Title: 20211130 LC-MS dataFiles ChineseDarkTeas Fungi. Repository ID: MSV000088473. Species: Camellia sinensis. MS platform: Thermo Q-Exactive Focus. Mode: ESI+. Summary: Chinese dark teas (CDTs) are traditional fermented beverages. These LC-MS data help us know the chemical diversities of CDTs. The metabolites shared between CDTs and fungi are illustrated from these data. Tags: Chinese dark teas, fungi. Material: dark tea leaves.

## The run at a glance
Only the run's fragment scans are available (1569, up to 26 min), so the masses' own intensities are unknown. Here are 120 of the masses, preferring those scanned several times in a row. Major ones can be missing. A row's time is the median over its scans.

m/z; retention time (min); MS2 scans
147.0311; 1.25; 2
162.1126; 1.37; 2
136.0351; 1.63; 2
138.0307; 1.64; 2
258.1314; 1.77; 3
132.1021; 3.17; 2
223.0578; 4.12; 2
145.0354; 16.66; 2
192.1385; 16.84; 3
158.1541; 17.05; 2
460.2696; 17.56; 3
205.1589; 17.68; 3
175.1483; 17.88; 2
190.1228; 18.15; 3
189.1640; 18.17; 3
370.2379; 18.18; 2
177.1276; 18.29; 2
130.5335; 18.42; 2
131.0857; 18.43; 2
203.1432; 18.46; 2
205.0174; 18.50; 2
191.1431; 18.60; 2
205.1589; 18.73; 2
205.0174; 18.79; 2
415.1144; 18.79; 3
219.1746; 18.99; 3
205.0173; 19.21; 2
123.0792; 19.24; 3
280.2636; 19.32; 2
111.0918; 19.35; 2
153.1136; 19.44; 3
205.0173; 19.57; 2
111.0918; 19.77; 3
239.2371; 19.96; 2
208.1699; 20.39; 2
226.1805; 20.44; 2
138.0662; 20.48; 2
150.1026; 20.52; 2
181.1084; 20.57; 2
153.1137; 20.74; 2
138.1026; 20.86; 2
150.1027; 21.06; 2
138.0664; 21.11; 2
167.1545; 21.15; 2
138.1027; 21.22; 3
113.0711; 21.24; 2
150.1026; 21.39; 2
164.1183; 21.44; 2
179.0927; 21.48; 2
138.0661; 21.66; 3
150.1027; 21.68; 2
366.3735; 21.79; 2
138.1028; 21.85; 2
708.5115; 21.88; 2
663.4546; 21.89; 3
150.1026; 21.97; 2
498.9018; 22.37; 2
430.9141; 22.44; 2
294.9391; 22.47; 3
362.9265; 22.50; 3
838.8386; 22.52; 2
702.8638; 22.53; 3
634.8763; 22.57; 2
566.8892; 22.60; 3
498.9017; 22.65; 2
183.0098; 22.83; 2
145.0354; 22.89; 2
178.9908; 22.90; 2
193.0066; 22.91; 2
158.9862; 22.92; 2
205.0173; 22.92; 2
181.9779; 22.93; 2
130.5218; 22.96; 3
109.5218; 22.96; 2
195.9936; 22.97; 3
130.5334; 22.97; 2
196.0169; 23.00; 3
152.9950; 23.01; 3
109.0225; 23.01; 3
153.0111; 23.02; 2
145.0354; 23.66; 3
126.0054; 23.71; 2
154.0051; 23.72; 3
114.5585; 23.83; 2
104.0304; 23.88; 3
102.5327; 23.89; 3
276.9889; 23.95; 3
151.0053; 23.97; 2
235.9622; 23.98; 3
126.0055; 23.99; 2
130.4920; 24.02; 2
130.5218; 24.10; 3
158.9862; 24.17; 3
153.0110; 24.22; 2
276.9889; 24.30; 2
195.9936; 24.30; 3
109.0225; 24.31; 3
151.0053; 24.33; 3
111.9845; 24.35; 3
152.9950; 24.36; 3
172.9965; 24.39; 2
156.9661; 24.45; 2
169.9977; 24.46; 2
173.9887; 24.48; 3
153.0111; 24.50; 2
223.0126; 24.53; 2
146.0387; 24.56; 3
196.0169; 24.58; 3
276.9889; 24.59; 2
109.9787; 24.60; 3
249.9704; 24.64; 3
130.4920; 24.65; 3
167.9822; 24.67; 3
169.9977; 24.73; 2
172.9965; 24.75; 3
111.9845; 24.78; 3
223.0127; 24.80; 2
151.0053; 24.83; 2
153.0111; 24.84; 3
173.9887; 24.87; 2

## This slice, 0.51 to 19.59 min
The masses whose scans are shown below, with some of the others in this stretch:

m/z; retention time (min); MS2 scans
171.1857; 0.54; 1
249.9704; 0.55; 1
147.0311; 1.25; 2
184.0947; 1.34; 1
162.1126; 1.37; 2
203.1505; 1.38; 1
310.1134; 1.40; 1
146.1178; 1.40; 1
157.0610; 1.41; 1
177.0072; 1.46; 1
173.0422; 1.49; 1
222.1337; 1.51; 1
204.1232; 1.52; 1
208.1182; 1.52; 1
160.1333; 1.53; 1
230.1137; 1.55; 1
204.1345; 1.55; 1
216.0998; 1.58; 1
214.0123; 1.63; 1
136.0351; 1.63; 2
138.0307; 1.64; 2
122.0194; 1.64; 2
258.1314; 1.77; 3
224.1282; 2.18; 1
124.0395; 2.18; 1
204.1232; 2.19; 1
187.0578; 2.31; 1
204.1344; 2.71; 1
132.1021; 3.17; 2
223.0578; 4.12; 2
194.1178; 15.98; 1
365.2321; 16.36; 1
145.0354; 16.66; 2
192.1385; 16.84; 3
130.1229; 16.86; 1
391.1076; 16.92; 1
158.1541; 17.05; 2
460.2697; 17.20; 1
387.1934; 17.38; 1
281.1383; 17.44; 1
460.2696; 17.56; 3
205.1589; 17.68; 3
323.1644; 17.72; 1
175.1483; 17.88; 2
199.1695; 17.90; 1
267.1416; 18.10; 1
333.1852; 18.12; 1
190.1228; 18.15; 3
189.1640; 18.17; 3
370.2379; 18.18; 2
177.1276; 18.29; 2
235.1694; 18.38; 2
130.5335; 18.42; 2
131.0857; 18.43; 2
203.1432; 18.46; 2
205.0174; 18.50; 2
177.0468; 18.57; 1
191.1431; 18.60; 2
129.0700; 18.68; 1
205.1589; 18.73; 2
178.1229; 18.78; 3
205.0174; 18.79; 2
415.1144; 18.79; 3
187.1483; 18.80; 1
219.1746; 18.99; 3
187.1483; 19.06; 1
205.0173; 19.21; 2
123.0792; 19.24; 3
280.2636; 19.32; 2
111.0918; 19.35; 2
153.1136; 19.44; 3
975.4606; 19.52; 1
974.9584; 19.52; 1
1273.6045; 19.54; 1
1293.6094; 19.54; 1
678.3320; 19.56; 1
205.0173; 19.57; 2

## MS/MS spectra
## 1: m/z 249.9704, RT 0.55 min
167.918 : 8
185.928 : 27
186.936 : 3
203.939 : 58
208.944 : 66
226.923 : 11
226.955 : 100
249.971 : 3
Likely inorganic or metal-containing ion.

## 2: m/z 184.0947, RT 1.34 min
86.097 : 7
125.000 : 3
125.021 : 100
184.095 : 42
Tentatively Carnitine, C[N+](C)(C)CC(O)CC(=O)O (C7H15NO3, [M+Na]+).
Possible structures for C7H16NO3 [M+Na]+ (probability):
  Carnitine, C[N+](C)(C)CC(O)CC(=O)O 0.64
  something else 0.36
Peak assignments:
  86.097 C5H12N+ (loss of C2H3NaO3)
  125.021 C4H6NaO3+ (loss of C3H9N)
  184.095 precursor

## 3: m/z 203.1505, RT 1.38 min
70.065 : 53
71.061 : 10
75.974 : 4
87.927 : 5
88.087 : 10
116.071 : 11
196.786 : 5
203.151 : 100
Likely Symmetric dimethylarginine, CN=C(NC)NCCCC(N)C(=O)O (C8H18N4O2, [M+H]+). Class: Carboxylic acids and derivatives.
Possible structures for C8H18N4O2 [M+H]+ (probability):
  Symmetric dimethylarginine, CN=C(NC)NCCCC(N)C(=O)O 0.90
  something else 0.10
Peak assignments:
  70.065 C4H8N+
  71.061 C3H7N2+
  88.087 C3H10N3+
  116.071 C5H10NO2+ from *CCCC(N)C(=O)O
  203.151 precursor

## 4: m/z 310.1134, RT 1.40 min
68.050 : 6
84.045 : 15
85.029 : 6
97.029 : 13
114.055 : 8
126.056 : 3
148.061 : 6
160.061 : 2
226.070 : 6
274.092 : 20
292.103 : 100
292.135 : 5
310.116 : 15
Ion C11H20NO9+, likely [M+H]+ of C11H19NO9; structure open.
Possible structures for C11H19NO9 [M+H]+ (probability):
  N-acetylneuraminate, CC(=O)NC1C(O)CC(O)(C(=O)O)OC1C(O)C(O)CO 0.26
  O=CCNC1C(O)CC(O)(C(=O)O)OC1C(O)C(O)CO 0.06
  NC(CCC(=O)O)C(=O)OCC(O)C(O)C(O)C(O)C=O 0.05
  9-O-acetylneuraminic acid, CC(=O)OCC(O)C(O)C1OC(O)(C(=O)O)CC(O)C1N 0.05
  NC(CCC(=O)OC(C=O)C(O)C(O)C(O)CO)C(=O)O 0.03
  something else 0.55
Peak assignments:
  68.050 C4H6N+
  84.045 C4H6NO+
  85.029 C4H5O2+
  97.029 C5H5O2+
  114.055 C5H8NO2+
  148.061 C5H10NO4+
  274.092 C11H16NO7+ (loss of 2 H2O)
  292.103 C11H18NO8+ (loss of H2O)
  310.116 precursor

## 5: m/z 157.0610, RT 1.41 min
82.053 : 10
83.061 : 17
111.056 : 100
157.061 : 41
Likely O=C(O)C(O)Cc1c[nH]cn1 (C6H8N2O3, [M+H]+). Class: Azoles.
Possible structures for C6H8N2O3 [M+H]+ (probability):
  O=C(O)C(O)Cc1c[nH]cn1 0.81
  something else 0.19
Peak assignments:
  83.061 C4H7N2+ from *Cc1c[nH]cn1
  111.056 C5H7N2O+ (loss of CH2O2)
  157.061 precursor

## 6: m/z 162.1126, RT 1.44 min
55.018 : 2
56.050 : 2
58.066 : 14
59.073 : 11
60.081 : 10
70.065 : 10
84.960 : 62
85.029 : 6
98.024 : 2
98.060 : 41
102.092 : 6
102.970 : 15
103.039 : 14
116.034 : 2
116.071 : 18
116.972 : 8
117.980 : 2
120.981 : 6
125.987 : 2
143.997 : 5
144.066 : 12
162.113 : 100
Comes out with scan 2, and the two masses fit one molecule, C7H15NO3, as [M+Na]+ there and [M+H]+ here. The ion is then C7H16NO3+.
Possible structures (probability):
  (2-hydroxy-3-methoxy-3-oxopropyl)-trimethylazanium, COC(=O)C(O)C[N+](C)(C)C as [M]+ 0.07
  C[N+](C)(C)CC(=O)OCCO as [M]+ (in silico) 0.06
  homoserine betaine, C[N+](C)(C)C(CCO)C(=O)[O-] as [M+H]+ 0.04
  something else 0.83
Peak assignments:
  58.066 C3H8N+
  60.081 C3H10N+
  70.065 C4H8N+ (loss of C3H8O3)
  85.029 C4H5O2+
  98.060 C5H8NO+
  102.092 C5H12NO+ (loss of C2H4O2)
  103.039 C4H7O3+ (loss of C3H9N)
  116.071 C5H10NO2+ (loss of C2H6O)
  162.113 precursor

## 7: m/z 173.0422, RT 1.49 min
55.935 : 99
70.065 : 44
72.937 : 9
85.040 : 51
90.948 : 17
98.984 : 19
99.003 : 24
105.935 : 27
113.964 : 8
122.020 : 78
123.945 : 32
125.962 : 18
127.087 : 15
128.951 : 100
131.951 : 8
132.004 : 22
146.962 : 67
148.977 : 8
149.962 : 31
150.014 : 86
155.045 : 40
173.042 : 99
Not annotated.

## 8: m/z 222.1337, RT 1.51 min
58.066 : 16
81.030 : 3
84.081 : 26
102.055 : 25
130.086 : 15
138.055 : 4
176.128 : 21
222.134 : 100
Ion C9H20NO5+, likely [M+H]+ of C9H19NO5; structure open.
Peak assignments:
  58.066 C3H8N+
  84.081 C5H10N+
  102.055 C4H8NO2+
  130.086 C6H12NO2+ (loss of C3H8O3)
  138.055 C7H8NO2+
  176.128 C8H18NO3+ (loss of CH2O2)
  222.134 precursor

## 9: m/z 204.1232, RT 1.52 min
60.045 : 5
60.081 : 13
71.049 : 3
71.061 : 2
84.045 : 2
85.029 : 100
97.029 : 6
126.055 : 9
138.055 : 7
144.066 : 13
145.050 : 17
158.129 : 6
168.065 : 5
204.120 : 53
Neutral losses: C3H9N to 145.050. Formula candidates: C9H18NO4+ 0.82. If C9H18NO4+: fragment formulas: 145.050 C6H9O4+, 144.066 C6H10NO3+, 138.055 C7H8NO2+, 126.055 C6H8NO2+, 97.029 C5H5O2+, 85.029 C4H5O2+, 60.081 C3H10N+, 60.045 C2H6NO+. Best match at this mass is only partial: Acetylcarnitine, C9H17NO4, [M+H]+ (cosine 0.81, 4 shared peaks).

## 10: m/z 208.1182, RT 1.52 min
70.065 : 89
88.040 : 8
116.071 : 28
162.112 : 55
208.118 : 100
Ion C8H18NO5+, likely [M+H]+ of C8H17NO5; structure open. Class: Carboxylic acids and derivatives.
Peak assignments:
  70.065 C4H8N+
  88.040 C3H6NO2+
  116.071 C5H10NO2+ (loss of C3H8O3)
  162.112 C7H16NO3+ (loss of CH2O2)
  208.118 precursor

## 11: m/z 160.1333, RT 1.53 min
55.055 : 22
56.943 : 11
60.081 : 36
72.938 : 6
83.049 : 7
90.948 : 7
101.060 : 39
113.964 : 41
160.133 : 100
The ion is C8H18NO2+.
Peak assignments:
  55.055 C4H7+
  60.081 C3H10N+
  83.049 C5H7O+
  101.060 C5H9O2+ (loss of C3H9N)
  160.133 precursor

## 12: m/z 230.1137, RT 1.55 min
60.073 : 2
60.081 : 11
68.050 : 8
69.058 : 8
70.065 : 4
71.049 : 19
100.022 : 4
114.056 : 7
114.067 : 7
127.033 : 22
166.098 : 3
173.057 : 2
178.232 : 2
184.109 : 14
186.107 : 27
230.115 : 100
Tentative composition C9H16N3O4+. Another ion of the same compound would help confirm this.
Peak assignments:
  60.081 C3H10N+
  68.050 C4H6N+
  70.065 C4H8N+
  71.049 C4H7O+
  114.056 C5H8NO2+
  114.067 C4H8N3O+
  166.098 C8H12N3O+ (loss of CH2O2 + H2O)
  184.109 C8H14N3O2+ (loss of CH2O2)
  230.115 precursor

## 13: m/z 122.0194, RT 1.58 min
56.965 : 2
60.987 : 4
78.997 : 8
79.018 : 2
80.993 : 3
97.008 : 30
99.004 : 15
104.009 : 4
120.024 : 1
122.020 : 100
Neutral losses: H2O to 104.009.

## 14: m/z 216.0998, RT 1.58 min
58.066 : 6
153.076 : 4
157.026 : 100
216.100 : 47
Tentative composition C11H15NNaO2+.
Peak assignments:
  58.066 C3H8N+
  157.026 C8H6NaO2+ (loss of C3H9N)
  216.100 precursor

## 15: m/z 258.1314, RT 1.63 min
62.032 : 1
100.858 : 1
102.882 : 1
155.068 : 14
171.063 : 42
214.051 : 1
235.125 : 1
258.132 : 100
The ion is C10H21NNaO5+. A better scan would help confirm this.
Peak assignments:
  155.068 C6H12NaO3+
  171.063 C6H12NaO4+ (loss of C4H9NO)
  258.132 precursor

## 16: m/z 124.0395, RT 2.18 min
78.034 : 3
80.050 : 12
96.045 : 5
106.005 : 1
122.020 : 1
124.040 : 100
Tentatively nicotinic acid, O=C(O)c1cccnc1 or a related isomer (C6H5NO2, [M+H]+). Class: Pyridines and derivatives.
Possible structures for C6H5NO2 [M+H]+ (probability):
  nicotinic acid, O=C(O)c1cccnc1 0.48
  Isonicotinic acid, O=C(O)c1ccncc1 0.13
  something else 0.39
Peak assignments:
  78.034 C5H4N+ (loss of CH2O2)
  80.050 C5H6N+ (loss of CO2)
  96.045 C5H6NO+ (loss of CO)
  124.040 precursor

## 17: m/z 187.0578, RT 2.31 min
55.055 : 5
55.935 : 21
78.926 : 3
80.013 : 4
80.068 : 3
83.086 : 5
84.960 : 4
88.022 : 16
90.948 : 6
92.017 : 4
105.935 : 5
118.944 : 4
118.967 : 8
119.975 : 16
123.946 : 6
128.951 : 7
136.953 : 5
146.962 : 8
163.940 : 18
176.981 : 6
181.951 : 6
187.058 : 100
Likely inorganic or metal-containing ion.

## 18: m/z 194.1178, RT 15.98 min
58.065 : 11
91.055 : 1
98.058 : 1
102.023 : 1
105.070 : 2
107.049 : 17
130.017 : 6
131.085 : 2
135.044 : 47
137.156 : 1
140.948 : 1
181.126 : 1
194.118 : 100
Ion C11H16NO2+, likely [M]+ of C11H16NO2; structure open.
Possible structures for C11H16NO2 [M]+ (probability):
  (4-carboxyphenyl)methyl-trimethylazanium, C[N+](C)(C)Cc1ccc(C(=O)O)cc1 0.51
  (3-carboxyphenyl)methyl-trimethylazanium, C[N+](C)(C)Cc1cccc(C(=O)O)c1 0.06
  something else 0.43
Peak assignments:
  58.065 C3H8N+
  105.070 C8H9+ (loss of C3H7NO2)
  107.049 C7H7O+ (loss of C4H9NO)
  135.044 C8H7O2+ (loss of C3H9N)
  194.118 precursor

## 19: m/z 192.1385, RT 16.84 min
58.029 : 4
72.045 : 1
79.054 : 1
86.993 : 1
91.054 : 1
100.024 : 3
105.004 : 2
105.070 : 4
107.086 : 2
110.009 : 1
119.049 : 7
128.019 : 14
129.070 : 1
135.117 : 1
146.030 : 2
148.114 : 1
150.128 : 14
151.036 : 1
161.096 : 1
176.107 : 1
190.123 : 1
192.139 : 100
Ion C12H18NO+, likely [M+H]+ of C12H17NO; structure open.
Possible structures for C12H17NO [M+H]+ (probability):
  3-methyl-3-azatetracyclo[5.4.1.02,6.08,11]dodecan-4-one, CN1C(=O)CC2C3CC(C4CCC34)C21 0.06
  N-(2,6-Diethylphenyl)acetamide, CCc1cccc(CC)c1NC(C)=O 0.04
  DEET, CCN(CC)C(=O)c1cccc(C)c1 0.03
  something else 0.87
Peak assignments:
  58.029 C2H4NO+
  72.045 C3H6NO+
  79.054 C6H7+
  91.054 C7H7+
  105.070 C8H9+ (loss of C4H9NO)
  107.086 C8H11+ (loss of C4H7NO)
  119.049 C8H7O+ (loss of C4H11N)
  129.070 C10H9+
  135.117 C10H15+ (loss of C2H3NO)
  150.128 C10H16N+ (loss of C2H2O)
  161.096 C11H13O+ (loss of CH5N)
  176.107 C11H14NO+ (loss of CH4)
  192.139 precursor

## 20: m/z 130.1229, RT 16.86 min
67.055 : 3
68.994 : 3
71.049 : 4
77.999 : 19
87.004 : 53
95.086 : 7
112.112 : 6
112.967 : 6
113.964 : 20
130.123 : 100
Ion C7H16NO+, likely [M+H]+ of C7H15NO; structure open.

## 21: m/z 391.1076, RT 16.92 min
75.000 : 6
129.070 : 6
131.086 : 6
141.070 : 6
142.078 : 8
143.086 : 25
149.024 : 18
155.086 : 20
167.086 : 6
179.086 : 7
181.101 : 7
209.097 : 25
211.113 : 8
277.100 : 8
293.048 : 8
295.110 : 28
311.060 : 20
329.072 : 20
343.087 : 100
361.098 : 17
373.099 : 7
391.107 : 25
Neutral losses: CH2O to 361.098. Formula candidates: C17H19N4O5S+ 0.70. Top candidate: [M+H]+ of C17H18N4O5S. If C17H19N4O5S+: peaks explained: 361.098 C16H17N4O4S+, 343.087 C16H15N4O3S+, 329.072 C15H13N4O3S+, 311.060 C15H11N4O2S+, 293.048 C14H13O5S+, 277.100 C14H17N2O2S+, 211.113 C15H15O+, 179.086 C14H11+, 155.086 C12H11+, 149.024 C8H5O3+, 143.086 C11H11+, 141.070 C11H9+, 131.086 C10H11+, 129.070 C10H9+.

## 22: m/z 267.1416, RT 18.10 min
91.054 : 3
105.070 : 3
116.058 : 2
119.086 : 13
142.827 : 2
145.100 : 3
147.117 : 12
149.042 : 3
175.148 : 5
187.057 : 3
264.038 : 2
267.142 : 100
Tentative composition C15H23O2S+.
Possible structures for C15H24O3S [M+H-H2O]+ (probability):
  2,4,6-tri(propan-2-yl)benzenesulfonic acid, CC(C)c1cc(C(C)C)c(S(=O)(=O)O)c(C(C)C)c1 0.17
  something else 0.83
Peak assignments:
  91.054 C7H7+
  105.070 C8H9+
  119.086 C9H11+
  147.117 C11H15+
  149.042 C9H9S+
  175.148 C13H19+ (loss of C2H4O2S)
  187.057 C12H11S+
  267.142 precursor

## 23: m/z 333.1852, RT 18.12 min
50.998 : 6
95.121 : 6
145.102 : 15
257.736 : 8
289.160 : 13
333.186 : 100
Tentative composition C23H25O2+.
Peak assignments:
  145.102 C11H13+
  289.160 C21H21O+ (loss of C2H4O)
  333.186 precursor

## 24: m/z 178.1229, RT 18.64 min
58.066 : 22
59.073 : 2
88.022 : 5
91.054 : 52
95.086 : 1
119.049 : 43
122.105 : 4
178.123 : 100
Tentatively trimethyl(phenacyl)azanium, C[N+](C)(C)CC(=O)c1ccccc1 (C11H16NO, [M]+).
Possible structures for C11H16NO [M]+ (probability):
  trimethyl(phenacyl)azanium, C[N+](C)(C)CC(=O)c1ccccc1 0.51
  something else 0.49
Peak assignments:
  58.066 C3H8N+
  91.054 C7H7+ (loss of C4H9NO)
  119.049 C8H7O+ (loss of C3H9N)
  178.123 precursor

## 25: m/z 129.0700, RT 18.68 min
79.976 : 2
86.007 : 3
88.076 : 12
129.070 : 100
Tentative composition C10H9+. A better scan would help confirm this.

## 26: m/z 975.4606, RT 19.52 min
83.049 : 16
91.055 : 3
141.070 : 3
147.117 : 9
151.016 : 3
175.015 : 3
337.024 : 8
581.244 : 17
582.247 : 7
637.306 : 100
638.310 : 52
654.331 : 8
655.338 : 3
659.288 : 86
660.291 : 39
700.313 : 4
Fragments with one fitting formula: 147.117 C11H15+, 83.049 C5H7O+.

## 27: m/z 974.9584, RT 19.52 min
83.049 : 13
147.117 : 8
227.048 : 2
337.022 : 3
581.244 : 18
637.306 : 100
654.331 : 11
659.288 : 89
Fragments with one fitting formula: 147.117 C11H15+, 83.049 C5H7O+.

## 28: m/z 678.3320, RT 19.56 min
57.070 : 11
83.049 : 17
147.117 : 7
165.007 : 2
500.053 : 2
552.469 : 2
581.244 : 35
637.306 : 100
Fragments with one fitting formula: 147.117 C11H15+, 83.049 C5H7O+, 57.070 C4H9+. Formula candidates: C31H52NO15+ 0.10.

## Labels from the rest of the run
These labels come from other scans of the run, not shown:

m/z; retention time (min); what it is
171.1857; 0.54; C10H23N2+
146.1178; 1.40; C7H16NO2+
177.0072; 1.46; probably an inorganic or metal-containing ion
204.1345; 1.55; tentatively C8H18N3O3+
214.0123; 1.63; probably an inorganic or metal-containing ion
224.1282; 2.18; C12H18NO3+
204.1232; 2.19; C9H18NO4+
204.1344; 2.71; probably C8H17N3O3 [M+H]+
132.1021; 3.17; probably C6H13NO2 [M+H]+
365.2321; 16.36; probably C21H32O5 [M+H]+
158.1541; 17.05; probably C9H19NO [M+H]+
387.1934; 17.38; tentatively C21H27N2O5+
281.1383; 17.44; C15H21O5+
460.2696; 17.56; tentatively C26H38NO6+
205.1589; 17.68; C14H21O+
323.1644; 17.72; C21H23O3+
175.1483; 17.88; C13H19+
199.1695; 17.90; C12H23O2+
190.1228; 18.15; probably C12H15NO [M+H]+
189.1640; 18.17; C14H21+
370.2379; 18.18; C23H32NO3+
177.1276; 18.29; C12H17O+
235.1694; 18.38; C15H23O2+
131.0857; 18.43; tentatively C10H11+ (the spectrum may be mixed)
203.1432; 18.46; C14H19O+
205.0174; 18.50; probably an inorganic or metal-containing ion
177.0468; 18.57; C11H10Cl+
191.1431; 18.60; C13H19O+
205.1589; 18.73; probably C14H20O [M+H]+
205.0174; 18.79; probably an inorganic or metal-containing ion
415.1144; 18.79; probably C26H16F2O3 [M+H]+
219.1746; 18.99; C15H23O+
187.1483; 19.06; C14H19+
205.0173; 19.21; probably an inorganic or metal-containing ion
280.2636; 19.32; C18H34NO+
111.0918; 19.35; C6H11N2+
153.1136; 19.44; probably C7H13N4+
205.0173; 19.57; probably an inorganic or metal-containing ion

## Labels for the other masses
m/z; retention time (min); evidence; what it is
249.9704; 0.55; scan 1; probably an inorganic or metal-containing ion
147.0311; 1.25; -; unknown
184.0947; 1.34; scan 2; tentatively Carnitine, C7H15NO3 [M+Na]+
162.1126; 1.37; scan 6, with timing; probably [M+H]+ of the molecule that gives 184.0947 (tentatively Carnitine)
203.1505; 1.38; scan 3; likely Symmetric dimethylarginine, C8H18N4O2 [M+H]+
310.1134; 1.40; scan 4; probably C11H19NO9 [M+H]+
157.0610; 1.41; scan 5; likely O=C(O)C(O)Cc1c[nH]cn1, C6H8N2O3 [M+H]+
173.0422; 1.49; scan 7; unknown
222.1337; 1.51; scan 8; probably C9H19NO5 [M+H]+
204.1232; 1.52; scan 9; unknown
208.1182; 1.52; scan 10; probably C8H17NO5 [M+H]+
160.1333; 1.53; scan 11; C8H18NO2+
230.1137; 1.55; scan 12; tentatively C9H16N3O4+
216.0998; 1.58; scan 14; tentatively C11H15NNaO2+
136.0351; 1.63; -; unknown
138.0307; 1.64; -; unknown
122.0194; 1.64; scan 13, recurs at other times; unknown (perhaps background, or a peak's tail)
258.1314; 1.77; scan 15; probably C10H21NNaO5+
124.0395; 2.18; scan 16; tentatively nicotinic acid or an isomer, C6H5NO2 [M+H]+
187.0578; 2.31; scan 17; probably an inorganic or metal-containing ion
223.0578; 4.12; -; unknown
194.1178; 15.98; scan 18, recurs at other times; probably C11H16NO2 [M]+ (perhaps background, or a peak's tail)
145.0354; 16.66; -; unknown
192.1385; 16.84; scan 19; probably C12H17NO [M+H]+
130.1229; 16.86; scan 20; probably C7H15NO [M+H]+
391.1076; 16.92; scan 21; unknown
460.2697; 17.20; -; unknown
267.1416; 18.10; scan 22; tentatively C15H23O2S+
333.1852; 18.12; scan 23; tentatively C23H25O2+
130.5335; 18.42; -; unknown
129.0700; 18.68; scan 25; tentatively C10H9+
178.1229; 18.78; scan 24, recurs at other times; tentatively trimethyl(phenacyl)azanium, C11H16NO [M]+ (perhaps background, or a peak's tail)
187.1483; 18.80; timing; probably [M+H-H2O]+ of the molecule that gives 205.1589 (C14H20O)
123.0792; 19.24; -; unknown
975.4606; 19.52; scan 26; unknown
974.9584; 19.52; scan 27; unknown
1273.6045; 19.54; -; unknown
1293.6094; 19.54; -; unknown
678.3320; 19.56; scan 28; unknown

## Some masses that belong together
- At 1.34 min, 2 masses probably come from one molecule, tentatively Carnitine (C7H15NO3): 184.0947 [M+Na]+ and 162.1126 [M+H]+.
- At 18.73 min, 2 masses probably come from one molecule, C14H20O: 205.1589 [M+H]+ and 187.1483 [M+H-H2O]+.